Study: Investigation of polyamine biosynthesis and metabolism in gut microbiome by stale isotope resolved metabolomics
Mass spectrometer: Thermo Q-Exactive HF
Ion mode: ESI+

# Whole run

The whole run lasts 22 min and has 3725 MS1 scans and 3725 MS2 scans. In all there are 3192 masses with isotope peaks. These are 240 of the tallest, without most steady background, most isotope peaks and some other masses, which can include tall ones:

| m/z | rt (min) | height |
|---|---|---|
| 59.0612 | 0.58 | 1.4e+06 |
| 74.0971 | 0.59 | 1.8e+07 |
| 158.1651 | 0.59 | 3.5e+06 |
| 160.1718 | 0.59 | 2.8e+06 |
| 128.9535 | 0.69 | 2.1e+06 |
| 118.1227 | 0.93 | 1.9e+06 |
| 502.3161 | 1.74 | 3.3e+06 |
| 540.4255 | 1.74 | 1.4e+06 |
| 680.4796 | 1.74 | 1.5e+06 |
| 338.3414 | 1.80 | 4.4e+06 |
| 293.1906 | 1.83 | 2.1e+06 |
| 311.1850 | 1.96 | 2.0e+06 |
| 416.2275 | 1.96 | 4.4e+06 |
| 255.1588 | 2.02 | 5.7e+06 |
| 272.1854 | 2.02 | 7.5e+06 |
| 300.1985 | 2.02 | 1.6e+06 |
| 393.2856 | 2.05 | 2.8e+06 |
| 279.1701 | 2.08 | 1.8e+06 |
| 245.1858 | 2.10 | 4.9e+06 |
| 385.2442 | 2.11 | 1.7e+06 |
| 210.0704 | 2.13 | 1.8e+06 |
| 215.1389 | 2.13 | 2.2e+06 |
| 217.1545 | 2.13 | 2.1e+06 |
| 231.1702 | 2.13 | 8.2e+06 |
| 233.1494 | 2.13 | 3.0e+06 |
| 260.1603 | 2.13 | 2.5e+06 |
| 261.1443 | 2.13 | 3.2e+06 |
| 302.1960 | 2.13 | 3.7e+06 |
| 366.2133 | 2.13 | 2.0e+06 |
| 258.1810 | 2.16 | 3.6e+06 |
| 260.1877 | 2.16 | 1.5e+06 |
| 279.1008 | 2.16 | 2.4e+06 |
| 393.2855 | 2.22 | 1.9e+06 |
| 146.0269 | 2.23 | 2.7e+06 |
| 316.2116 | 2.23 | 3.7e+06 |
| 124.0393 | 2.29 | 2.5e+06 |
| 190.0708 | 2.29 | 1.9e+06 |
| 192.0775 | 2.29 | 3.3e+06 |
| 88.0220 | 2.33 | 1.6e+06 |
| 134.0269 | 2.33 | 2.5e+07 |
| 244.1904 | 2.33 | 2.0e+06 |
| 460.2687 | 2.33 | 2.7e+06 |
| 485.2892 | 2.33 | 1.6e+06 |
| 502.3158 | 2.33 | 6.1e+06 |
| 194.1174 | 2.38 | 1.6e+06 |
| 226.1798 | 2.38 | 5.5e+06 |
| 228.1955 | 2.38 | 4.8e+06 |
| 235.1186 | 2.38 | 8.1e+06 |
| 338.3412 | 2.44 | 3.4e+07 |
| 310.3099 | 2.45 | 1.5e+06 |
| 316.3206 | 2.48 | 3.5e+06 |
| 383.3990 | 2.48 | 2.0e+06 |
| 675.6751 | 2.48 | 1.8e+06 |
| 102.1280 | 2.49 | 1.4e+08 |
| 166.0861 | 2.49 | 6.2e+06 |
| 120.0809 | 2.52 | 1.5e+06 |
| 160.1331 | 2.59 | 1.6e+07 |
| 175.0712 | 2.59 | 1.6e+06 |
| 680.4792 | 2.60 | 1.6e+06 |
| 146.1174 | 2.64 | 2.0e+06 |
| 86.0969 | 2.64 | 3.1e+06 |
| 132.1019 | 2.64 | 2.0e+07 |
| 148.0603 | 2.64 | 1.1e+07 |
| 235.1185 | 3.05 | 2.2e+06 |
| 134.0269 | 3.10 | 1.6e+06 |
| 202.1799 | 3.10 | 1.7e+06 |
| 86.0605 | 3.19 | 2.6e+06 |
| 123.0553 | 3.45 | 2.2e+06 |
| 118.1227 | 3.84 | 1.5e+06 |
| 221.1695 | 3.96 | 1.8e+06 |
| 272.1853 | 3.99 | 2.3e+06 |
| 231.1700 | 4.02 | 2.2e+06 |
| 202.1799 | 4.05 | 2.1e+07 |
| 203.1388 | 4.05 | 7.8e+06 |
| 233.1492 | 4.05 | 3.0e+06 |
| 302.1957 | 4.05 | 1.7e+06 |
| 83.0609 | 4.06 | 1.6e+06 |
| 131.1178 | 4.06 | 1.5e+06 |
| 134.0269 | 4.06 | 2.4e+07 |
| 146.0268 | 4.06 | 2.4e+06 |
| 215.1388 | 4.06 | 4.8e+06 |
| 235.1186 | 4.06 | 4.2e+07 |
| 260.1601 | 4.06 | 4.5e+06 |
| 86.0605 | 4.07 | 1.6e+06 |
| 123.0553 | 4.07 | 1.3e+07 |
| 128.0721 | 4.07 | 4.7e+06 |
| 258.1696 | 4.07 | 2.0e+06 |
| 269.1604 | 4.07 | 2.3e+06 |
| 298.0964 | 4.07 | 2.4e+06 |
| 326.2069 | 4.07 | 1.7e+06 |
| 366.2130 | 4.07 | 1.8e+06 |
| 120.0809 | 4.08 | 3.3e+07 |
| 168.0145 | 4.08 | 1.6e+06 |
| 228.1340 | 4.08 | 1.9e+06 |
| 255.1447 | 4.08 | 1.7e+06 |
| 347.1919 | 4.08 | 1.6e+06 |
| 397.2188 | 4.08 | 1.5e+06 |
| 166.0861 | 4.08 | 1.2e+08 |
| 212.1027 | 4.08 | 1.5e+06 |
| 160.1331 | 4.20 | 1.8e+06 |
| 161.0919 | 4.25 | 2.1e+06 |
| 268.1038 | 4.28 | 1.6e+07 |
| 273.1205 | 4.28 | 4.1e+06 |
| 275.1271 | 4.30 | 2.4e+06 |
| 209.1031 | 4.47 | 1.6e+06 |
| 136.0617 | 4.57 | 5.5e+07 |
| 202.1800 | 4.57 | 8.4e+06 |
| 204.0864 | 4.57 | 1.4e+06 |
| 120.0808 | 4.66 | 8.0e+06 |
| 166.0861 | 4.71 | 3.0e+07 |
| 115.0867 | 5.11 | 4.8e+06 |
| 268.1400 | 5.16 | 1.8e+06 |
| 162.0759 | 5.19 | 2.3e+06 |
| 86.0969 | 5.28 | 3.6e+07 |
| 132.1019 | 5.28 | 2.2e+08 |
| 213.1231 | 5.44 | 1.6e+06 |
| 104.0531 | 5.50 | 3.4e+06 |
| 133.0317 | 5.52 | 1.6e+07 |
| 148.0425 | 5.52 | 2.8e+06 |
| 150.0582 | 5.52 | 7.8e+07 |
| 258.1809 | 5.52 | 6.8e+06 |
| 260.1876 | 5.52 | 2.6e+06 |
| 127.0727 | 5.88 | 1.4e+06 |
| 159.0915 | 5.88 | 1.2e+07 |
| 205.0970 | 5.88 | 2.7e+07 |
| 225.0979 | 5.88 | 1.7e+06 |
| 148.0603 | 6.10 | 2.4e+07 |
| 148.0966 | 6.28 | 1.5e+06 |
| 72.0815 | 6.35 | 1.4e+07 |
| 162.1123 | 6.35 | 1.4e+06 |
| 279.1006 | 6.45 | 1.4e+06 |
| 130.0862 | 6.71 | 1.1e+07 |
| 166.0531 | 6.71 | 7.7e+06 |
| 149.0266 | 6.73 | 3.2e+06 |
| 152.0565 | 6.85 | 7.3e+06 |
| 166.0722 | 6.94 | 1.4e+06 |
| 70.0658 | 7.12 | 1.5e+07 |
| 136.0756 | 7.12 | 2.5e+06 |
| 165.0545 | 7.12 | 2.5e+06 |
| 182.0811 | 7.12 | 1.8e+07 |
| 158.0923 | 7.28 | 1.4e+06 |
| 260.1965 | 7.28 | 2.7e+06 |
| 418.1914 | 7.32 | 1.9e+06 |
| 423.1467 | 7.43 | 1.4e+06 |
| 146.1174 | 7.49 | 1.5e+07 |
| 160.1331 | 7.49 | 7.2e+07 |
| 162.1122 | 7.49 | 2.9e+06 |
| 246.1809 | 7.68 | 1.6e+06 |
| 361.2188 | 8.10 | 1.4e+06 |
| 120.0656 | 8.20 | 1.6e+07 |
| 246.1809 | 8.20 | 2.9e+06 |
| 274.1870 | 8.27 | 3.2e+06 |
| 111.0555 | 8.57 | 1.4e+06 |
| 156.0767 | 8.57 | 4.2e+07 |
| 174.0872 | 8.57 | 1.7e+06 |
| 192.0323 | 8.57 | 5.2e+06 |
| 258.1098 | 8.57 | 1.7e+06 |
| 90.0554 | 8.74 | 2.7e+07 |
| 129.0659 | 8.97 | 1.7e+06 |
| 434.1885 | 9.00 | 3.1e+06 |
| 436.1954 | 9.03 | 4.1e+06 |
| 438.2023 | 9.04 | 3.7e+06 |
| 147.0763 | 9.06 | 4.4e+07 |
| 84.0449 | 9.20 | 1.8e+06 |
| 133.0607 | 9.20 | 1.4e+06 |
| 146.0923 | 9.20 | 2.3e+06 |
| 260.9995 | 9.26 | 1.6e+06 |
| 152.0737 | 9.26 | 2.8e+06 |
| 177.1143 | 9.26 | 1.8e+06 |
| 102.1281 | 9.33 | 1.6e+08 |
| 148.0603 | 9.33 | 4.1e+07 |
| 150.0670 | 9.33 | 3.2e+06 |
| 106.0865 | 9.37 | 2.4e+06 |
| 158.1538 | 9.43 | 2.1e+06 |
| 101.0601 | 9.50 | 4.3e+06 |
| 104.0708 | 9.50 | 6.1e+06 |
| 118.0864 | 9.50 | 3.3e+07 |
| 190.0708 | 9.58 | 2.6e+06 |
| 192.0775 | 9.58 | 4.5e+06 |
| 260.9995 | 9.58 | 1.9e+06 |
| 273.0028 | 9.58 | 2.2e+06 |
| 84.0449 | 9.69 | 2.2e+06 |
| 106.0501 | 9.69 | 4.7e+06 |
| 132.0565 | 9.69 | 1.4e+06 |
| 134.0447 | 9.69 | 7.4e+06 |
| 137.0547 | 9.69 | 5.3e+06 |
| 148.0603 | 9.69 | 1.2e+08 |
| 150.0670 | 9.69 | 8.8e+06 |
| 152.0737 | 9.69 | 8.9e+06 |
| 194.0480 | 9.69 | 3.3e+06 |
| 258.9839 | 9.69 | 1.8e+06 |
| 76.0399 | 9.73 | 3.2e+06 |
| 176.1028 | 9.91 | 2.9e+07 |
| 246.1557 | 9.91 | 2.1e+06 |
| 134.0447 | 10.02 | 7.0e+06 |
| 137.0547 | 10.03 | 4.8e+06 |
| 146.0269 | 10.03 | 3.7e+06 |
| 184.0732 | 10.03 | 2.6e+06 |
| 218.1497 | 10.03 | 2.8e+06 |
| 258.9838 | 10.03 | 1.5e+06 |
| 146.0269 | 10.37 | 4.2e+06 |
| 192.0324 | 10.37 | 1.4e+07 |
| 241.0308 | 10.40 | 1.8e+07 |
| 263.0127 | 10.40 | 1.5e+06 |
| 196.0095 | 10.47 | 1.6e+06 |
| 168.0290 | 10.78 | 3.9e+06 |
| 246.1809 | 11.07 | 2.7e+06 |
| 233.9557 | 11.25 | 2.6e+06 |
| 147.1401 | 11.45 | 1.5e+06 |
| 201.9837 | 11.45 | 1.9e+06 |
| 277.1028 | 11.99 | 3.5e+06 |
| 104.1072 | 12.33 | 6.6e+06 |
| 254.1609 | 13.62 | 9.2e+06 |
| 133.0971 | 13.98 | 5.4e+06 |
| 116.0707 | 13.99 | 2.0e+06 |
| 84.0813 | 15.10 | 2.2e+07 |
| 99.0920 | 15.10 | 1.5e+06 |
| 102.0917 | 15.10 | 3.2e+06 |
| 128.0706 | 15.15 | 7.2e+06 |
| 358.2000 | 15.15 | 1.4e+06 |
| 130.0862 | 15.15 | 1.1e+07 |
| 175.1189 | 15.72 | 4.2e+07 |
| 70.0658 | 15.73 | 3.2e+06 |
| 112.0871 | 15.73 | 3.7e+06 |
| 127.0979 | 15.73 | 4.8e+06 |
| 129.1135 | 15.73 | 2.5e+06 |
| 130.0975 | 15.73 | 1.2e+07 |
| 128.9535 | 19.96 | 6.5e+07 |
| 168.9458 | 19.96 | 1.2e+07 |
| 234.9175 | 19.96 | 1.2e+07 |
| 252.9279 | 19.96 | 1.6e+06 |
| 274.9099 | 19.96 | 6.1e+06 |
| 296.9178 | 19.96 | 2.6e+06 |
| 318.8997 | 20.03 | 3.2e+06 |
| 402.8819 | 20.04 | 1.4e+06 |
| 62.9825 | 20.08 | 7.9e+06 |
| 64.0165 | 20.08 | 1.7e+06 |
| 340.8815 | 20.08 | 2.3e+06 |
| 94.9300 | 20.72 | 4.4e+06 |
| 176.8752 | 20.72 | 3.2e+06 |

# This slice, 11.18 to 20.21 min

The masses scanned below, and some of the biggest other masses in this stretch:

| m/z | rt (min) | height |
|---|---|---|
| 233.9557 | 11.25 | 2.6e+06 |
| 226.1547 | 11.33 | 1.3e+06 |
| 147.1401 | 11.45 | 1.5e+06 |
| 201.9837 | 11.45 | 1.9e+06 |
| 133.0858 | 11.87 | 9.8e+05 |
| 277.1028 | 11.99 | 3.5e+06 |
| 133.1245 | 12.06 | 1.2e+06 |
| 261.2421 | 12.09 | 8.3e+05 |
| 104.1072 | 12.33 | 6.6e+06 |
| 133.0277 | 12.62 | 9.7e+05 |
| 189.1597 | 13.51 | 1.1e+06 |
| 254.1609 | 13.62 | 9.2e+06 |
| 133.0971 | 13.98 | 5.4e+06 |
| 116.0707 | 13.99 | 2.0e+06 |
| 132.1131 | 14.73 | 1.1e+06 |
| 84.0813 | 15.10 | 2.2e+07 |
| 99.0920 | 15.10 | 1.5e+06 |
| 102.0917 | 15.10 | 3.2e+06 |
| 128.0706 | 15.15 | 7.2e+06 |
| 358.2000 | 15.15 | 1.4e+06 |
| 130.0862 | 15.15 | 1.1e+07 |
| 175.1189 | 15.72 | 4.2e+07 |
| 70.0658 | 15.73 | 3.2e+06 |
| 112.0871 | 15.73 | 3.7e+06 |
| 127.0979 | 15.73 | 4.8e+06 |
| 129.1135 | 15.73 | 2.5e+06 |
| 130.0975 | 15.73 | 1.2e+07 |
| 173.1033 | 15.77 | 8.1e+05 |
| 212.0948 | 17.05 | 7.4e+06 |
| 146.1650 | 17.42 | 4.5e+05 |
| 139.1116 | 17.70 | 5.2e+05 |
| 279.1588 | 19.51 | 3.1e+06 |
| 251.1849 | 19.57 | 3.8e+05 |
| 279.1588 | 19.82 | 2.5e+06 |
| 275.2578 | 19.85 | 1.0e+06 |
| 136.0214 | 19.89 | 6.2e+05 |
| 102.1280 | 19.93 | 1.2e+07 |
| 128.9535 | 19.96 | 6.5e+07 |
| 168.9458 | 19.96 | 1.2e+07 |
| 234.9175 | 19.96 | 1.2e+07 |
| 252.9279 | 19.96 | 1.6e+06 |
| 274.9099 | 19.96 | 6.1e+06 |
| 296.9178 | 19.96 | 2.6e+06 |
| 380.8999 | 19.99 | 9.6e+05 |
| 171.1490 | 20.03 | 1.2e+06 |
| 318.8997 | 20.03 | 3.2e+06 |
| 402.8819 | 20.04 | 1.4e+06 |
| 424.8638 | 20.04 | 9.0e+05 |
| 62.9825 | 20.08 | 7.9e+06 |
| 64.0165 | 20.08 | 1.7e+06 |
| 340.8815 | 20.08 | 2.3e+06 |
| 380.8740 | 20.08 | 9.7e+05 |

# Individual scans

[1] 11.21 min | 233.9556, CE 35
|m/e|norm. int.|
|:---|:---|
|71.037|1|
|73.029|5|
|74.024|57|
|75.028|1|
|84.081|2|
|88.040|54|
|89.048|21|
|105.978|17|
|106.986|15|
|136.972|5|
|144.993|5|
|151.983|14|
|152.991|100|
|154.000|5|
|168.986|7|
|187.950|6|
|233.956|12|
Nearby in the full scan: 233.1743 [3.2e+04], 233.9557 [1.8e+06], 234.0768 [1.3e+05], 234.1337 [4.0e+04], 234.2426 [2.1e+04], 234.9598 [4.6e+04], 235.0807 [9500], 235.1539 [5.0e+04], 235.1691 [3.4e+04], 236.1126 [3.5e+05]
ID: Ion C3H8NO5S3+, likely [M+H]+ of C3H7NO5S3; structure open. Class: Carboxylic acids and derivatives.

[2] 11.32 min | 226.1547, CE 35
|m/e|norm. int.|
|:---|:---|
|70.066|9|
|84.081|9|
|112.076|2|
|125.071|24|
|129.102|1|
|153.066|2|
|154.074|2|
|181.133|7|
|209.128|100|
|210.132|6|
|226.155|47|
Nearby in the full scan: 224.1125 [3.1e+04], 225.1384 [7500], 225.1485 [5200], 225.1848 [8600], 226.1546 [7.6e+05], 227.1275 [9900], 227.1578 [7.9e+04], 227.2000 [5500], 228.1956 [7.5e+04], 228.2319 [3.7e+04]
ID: Neutral losses: NH3 to 209.128. Ion C11H20N3O2+, likely [M+H]+ of C11H19N3O2; structure open.

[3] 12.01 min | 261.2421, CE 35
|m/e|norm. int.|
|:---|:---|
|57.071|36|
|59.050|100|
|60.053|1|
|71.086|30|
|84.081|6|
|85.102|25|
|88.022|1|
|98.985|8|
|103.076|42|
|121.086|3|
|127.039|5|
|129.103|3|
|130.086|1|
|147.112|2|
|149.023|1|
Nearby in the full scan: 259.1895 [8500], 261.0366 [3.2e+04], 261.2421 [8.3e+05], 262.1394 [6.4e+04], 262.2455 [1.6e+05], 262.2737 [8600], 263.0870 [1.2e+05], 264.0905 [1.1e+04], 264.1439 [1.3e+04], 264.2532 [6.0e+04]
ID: Tentatively 1-[2-(2-methoxyethoxy)ethoxy]decane, CCCCCCCCCCOCCOCCOC or a related isomer (C15H32O3, [M+H]+).
Chance of each structure for C15H32O3 [M+H]+: 1-[2-(2-methoxyethoxy)ethoxy]decane, CCCCCCCCCCOCCOCCOC: 0.32 | not listed: 0.68

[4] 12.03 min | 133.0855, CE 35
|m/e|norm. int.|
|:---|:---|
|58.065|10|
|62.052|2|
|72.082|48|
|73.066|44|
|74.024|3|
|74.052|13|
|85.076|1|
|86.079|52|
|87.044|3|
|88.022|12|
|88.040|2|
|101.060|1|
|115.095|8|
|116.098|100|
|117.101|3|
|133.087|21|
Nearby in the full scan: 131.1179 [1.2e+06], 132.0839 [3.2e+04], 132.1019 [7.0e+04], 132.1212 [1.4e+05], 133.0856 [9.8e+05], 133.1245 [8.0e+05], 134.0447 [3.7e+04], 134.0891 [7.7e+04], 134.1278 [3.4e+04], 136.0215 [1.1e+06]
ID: Neutral losses: C2H4O2 to 73.066. Ion C6H13O3+, likely [M+H]+ of C6H12O3; structure open. Much of the strong signal is not assigned to this ion.

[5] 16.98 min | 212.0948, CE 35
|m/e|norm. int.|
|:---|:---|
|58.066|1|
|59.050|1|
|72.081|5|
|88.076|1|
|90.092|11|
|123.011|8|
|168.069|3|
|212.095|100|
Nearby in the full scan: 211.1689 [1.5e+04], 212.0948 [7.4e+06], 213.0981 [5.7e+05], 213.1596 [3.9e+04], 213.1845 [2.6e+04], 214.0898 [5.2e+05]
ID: Ion formula C7H18NO4S+; adduct and structure open. Class: Organic sulfonic acids and derivatives.

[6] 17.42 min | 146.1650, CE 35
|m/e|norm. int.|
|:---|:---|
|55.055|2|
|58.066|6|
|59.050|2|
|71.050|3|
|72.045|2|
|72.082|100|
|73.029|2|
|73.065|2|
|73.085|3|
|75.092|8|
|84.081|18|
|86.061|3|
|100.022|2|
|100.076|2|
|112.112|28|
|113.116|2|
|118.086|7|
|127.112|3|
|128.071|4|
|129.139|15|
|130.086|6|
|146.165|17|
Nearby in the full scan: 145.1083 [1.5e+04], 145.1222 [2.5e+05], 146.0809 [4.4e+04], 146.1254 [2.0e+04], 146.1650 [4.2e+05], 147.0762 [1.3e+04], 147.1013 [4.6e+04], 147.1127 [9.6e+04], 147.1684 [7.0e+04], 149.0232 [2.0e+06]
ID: Neutral losses: NH3 to 129.139. Likely spermidine, NCCCCNCCCN (C7H19N3, [M+H]+). This scan alone may not settle the call.
Chance of each structure for C7H19N3 [M+H]+: spermidine, NCCCCNCCCN: 0.85 | not listed: 0.15

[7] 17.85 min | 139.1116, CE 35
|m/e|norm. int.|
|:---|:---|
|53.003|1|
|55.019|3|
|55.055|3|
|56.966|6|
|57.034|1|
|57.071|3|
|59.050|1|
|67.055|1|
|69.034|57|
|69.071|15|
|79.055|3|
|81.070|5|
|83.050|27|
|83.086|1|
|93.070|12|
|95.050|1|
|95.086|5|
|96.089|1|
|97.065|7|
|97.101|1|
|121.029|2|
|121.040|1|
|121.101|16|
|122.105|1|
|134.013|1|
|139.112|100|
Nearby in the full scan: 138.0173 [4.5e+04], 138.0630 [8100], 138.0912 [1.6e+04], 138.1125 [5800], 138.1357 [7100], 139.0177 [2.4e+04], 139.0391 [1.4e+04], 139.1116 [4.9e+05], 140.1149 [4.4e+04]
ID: Neutral losses: H2O to 121.101, C3H6 to 97.065, C2H6O to 93.070, C4H8 to 83.050. Tentatively Isophorone, CC1=CC(=O)CC(C)(C)C1 (C9H14O, [M+H]+).
Chance of each structure for C9H14O [M+H]+: Isophorone, CC1=CC(=O)CC(C)(C)C1: 0.51 | 4-ethyl-3,4-dimethylcyclopent-2-en-1-one, CCC1(C)CC(=O)C=C1C: 0.08 | 2-ethylidene-4,4-dimethylcyclopentan-1-one, CC=C1CC(C)(C)CC1=O: 0.05 | 5-ethyl-3-methylcyclohex-2-en-1-one, CCC1CC(=O)C=C(C)C1: 0.04 | 3,6-dimethylcyclohept-2-en-1-one, CC1=CC(=O)CC(C)CC1: 0.04 | not listed: 0.28

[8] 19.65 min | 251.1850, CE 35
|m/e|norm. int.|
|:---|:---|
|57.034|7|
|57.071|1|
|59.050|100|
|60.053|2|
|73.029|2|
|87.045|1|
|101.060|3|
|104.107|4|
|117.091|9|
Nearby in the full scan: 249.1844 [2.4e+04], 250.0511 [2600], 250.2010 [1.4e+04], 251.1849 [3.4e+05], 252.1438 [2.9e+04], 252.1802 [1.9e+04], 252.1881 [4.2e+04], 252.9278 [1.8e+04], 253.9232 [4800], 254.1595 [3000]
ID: Tentatively Tetrapropylene glycol, CC(O)COC(C)COC(C)COC(C)CO or a related isomer (C12H26O5, [M+H]+).
Chance of each structure for C12H26O5 [M+H]+: Tetrapropylene glycol, CC(O)COC(C)COC(C)COC(C)CO: 0.32 | CC(O)COCC(C)OC(C)COCC(C)O: 0.07 | 1-[2-[2-(2-hydroxypropoxy)propoxy]propoxy]propan-2-ol, CC(O)COCC(C)OCC(C)OCC(C)O: 0.06 | 3-[3-[3-(3-hydroxypropoxy)propoxy]propoxy]propan-1-ol, OCCCOCCCOCCCOCCCO: 0.04 | not listed: 0.51

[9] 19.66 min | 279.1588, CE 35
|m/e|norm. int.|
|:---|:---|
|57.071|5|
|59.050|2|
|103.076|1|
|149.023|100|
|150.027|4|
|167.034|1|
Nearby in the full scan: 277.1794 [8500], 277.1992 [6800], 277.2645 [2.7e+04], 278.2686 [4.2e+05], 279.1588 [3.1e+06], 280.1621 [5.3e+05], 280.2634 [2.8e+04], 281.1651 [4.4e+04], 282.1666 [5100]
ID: Tentatively Dibutyl phthalate, CCCCOC(=O)c1ccccc1C(=O)OCCCC or a related isomer (C16H22O4, [M+H]+).

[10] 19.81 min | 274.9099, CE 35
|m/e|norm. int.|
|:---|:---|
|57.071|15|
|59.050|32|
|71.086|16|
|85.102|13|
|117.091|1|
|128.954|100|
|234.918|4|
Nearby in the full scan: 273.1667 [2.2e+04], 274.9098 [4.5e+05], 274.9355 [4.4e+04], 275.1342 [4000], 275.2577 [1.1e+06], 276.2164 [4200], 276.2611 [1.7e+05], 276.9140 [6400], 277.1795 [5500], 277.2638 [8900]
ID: Likely inorganic or metal-containing ion. This scan alone may not settle the call. The spectrum may be mixed.

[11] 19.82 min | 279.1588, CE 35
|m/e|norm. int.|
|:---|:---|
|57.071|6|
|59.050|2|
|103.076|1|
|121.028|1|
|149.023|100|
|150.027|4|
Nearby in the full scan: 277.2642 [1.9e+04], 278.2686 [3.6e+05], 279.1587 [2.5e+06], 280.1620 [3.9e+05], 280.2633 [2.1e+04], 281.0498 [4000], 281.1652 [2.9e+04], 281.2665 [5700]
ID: Ion C16H23O4+, likely [M+H]+ of C16H22O4; structure open.

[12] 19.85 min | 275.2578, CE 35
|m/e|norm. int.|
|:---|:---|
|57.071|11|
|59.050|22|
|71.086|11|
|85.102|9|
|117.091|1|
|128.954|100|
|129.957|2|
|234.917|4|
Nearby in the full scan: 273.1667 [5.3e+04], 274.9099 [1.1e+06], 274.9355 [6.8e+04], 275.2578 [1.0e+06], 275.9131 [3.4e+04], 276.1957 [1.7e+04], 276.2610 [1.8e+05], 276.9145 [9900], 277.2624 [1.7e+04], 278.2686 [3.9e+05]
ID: Ion formula C16H35O3+; adduct and structure open. This scan alone may not settle the call. Much of the strong signal is not assigned to this ion. The spectrum may be mixed.

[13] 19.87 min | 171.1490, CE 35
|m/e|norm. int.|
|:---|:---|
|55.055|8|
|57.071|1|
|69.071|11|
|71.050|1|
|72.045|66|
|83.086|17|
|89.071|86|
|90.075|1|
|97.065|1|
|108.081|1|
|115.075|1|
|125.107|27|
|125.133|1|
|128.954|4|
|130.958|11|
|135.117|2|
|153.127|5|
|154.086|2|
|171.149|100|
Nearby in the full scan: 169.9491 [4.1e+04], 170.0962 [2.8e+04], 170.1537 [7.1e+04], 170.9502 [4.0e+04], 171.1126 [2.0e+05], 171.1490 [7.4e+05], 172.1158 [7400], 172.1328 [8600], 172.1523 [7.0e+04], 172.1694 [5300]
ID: Neutral losses: C2H6O to 125.107. Ion C9H19N2O+, likely [M+H]+ of C9H18N2O; structure open.
Chance of each structure for C9H18N2O [M+H]+: 3-Cyclohexyl-1,1-dimethylurea, CN(C)C(=O)NC1CCCCC1: 0.27 | not listed: 0.73

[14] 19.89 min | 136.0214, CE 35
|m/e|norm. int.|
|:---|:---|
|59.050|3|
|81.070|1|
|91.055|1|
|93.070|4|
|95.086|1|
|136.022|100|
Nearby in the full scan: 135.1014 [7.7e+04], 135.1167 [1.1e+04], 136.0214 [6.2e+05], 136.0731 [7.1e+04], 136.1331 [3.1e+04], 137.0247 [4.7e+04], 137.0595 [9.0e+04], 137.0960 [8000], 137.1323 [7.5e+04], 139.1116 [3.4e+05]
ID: Unknown.

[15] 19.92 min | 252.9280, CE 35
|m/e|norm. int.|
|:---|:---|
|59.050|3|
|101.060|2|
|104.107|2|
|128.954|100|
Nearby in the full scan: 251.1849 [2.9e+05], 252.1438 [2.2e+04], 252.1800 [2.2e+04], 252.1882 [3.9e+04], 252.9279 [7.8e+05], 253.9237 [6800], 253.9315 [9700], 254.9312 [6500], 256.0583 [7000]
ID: Likely inorganic or metal-containing ion.

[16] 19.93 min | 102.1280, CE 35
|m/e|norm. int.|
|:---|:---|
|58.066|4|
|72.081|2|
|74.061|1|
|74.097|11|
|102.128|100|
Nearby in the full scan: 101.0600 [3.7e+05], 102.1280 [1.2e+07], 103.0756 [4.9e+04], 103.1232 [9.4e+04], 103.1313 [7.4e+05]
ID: Neutral losses: C2H4 to 74.097. Likely Triethylamine, CCN(CC)CC (C6H15N, [M+H]+).
Chance of each structure for C6H15N [M+H]+: Triethylamine, CCN(CC)CC: 0.77 | not listed: 0.23

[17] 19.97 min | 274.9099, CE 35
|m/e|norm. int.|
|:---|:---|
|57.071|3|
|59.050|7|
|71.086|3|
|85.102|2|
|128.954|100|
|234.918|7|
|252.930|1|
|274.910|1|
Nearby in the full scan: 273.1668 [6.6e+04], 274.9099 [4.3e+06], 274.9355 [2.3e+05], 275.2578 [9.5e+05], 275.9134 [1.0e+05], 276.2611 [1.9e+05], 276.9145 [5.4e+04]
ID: Likely inorganic or metal-containing ion.

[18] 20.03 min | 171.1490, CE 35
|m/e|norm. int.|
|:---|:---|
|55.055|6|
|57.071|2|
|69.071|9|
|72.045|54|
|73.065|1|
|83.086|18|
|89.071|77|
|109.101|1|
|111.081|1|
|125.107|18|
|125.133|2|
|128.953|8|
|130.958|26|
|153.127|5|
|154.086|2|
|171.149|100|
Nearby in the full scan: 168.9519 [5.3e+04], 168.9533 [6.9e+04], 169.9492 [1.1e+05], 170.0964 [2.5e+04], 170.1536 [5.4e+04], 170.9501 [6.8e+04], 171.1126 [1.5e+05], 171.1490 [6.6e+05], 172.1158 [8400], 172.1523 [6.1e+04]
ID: Neutral losses: C2H6O to 125.107. Tentatively 3-Cyclohexyl-1,1-dimethylurea, CN(C)C(=O)NC1CCCCC1 or a related isomer (C9H18N2O, [M+H]+).
Chance of each structure for C9H18N2O [M+H]+: 3-Cyclohexyl-1,1-dimethylurea, CN(C)C(=O)NC1CCCCC1: 0.32 | not listed: 0.68

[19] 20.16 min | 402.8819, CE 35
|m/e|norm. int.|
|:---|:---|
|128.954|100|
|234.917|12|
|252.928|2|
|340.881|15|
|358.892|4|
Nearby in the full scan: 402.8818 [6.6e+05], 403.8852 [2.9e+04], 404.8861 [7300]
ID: Likely inorganic or metal-containing ion.

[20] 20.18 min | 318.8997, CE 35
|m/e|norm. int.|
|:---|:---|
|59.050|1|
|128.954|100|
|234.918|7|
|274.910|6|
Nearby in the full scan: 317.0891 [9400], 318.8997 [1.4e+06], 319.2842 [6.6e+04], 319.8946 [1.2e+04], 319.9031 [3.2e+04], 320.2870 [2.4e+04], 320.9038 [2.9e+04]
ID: Likely inorganic or metal-containing ion. This scan alone may not settle the call.

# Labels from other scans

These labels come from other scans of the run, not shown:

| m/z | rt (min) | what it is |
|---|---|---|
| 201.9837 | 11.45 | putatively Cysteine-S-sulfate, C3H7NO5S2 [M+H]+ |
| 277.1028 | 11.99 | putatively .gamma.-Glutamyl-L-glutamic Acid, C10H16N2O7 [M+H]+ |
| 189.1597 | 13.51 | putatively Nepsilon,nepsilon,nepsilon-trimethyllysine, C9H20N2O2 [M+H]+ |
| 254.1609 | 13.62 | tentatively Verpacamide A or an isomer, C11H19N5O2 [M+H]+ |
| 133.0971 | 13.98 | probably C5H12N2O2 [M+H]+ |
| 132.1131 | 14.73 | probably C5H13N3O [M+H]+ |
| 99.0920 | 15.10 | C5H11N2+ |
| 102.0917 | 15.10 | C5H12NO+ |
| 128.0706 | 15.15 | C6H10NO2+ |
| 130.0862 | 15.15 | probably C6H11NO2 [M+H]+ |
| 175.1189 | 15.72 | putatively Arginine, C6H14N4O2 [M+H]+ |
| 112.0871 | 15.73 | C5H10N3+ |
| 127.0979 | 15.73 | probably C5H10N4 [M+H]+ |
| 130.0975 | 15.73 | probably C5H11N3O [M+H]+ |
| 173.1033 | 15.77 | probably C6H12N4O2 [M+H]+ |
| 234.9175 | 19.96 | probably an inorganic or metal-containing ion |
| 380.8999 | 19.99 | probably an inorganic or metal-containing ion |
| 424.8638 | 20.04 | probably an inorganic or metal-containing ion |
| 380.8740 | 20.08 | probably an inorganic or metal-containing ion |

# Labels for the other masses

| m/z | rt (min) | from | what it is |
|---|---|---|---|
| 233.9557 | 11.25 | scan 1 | probably C3H7NO5S3 [M+H]+ |
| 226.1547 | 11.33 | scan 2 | probably C11H19N3O2 [M+H]+ |
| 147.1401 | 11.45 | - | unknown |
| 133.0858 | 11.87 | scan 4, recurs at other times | probably C6H12O3 [M+H]+ (the spectrum may be mixed) (perhaps background, or a peak's tail) |
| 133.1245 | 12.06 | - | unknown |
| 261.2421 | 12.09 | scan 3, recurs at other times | tentatively 1-[2-(2-methoxyethoxy)ethoxy]decane or an isomer, C15H32O3 [M+H]+, usually a lab contaminant (perhaps background, or a peak's tail) |
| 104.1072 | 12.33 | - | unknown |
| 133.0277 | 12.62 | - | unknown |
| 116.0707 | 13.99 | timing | probably [M+H-NH3]+ of the molecule that gives 133.0971 (C5H12N2O2) |
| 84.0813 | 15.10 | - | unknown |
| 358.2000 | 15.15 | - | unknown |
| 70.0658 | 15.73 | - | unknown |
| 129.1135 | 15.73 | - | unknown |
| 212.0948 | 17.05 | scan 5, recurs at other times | C7H18NO4S+ (perhaps background, or a peak's tail) |
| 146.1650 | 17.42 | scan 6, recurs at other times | likely spermidine, C7H19N3 [M+H]+ (perhaps background, or a peak's tail) |
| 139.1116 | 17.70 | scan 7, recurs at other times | tentatively Isophorone, C9H14O [M+H]+ (perhaps background, or a peak's tail) |
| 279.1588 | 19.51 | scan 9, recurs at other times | tentatively Dibutyl phthalate or an isomer, C16H22O4 [M+H]+, usually a lab contaminant (perhaps background, or a peak's tail) |
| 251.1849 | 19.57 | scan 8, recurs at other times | tentatively Tetrapropylene glycol or an isomer, C12H26O5 [M+H]+, usually a lab contaminant (perhaps background, or a peak's tail) |
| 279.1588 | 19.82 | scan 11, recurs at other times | probably C16H22O4 [M+H]+ (perhaps background, or a peak's tail) |
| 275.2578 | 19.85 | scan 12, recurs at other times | probably C16H35O3+ (the spectrum may be mixed) (perhaps background, or a peak's tail) |
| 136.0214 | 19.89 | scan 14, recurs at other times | unknown (perhaps background, or a peak's tail) |
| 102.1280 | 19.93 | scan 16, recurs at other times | likely Triethylamine, C6H15N [M+H]+, usually a lab contaminant (perhaps background, or a peak's tail) |
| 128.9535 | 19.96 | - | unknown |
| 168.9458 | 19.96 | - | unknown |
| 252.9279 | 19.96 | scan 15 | probably an inorganic or metal-containing ion |
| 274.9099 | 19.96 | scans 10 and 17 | probably an inorganic or metal-containing ion |
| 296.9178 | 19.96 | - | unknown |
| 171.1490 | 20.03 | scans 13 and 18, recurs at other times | tentatively 3-Cyclohexyl-1,1-dimethylurea or an isomer, C9H18N2O [M+H]+ (perhaps background, or a peak's tail) |
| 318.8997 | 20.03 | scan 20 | probably an inorganic or metal-containing ion |
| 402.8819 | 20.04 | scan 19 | probably an inorganic or metal-containing ion |
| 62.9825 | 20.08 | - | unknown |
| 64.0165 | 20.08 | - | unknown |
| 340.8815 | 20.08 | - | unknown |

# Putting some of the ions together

- At 13.98 min, 2 masses probably come from one molecule, C5H12N2O2: 133.0971 [M+H]+ and 116.0707 [M+H-NH3]+.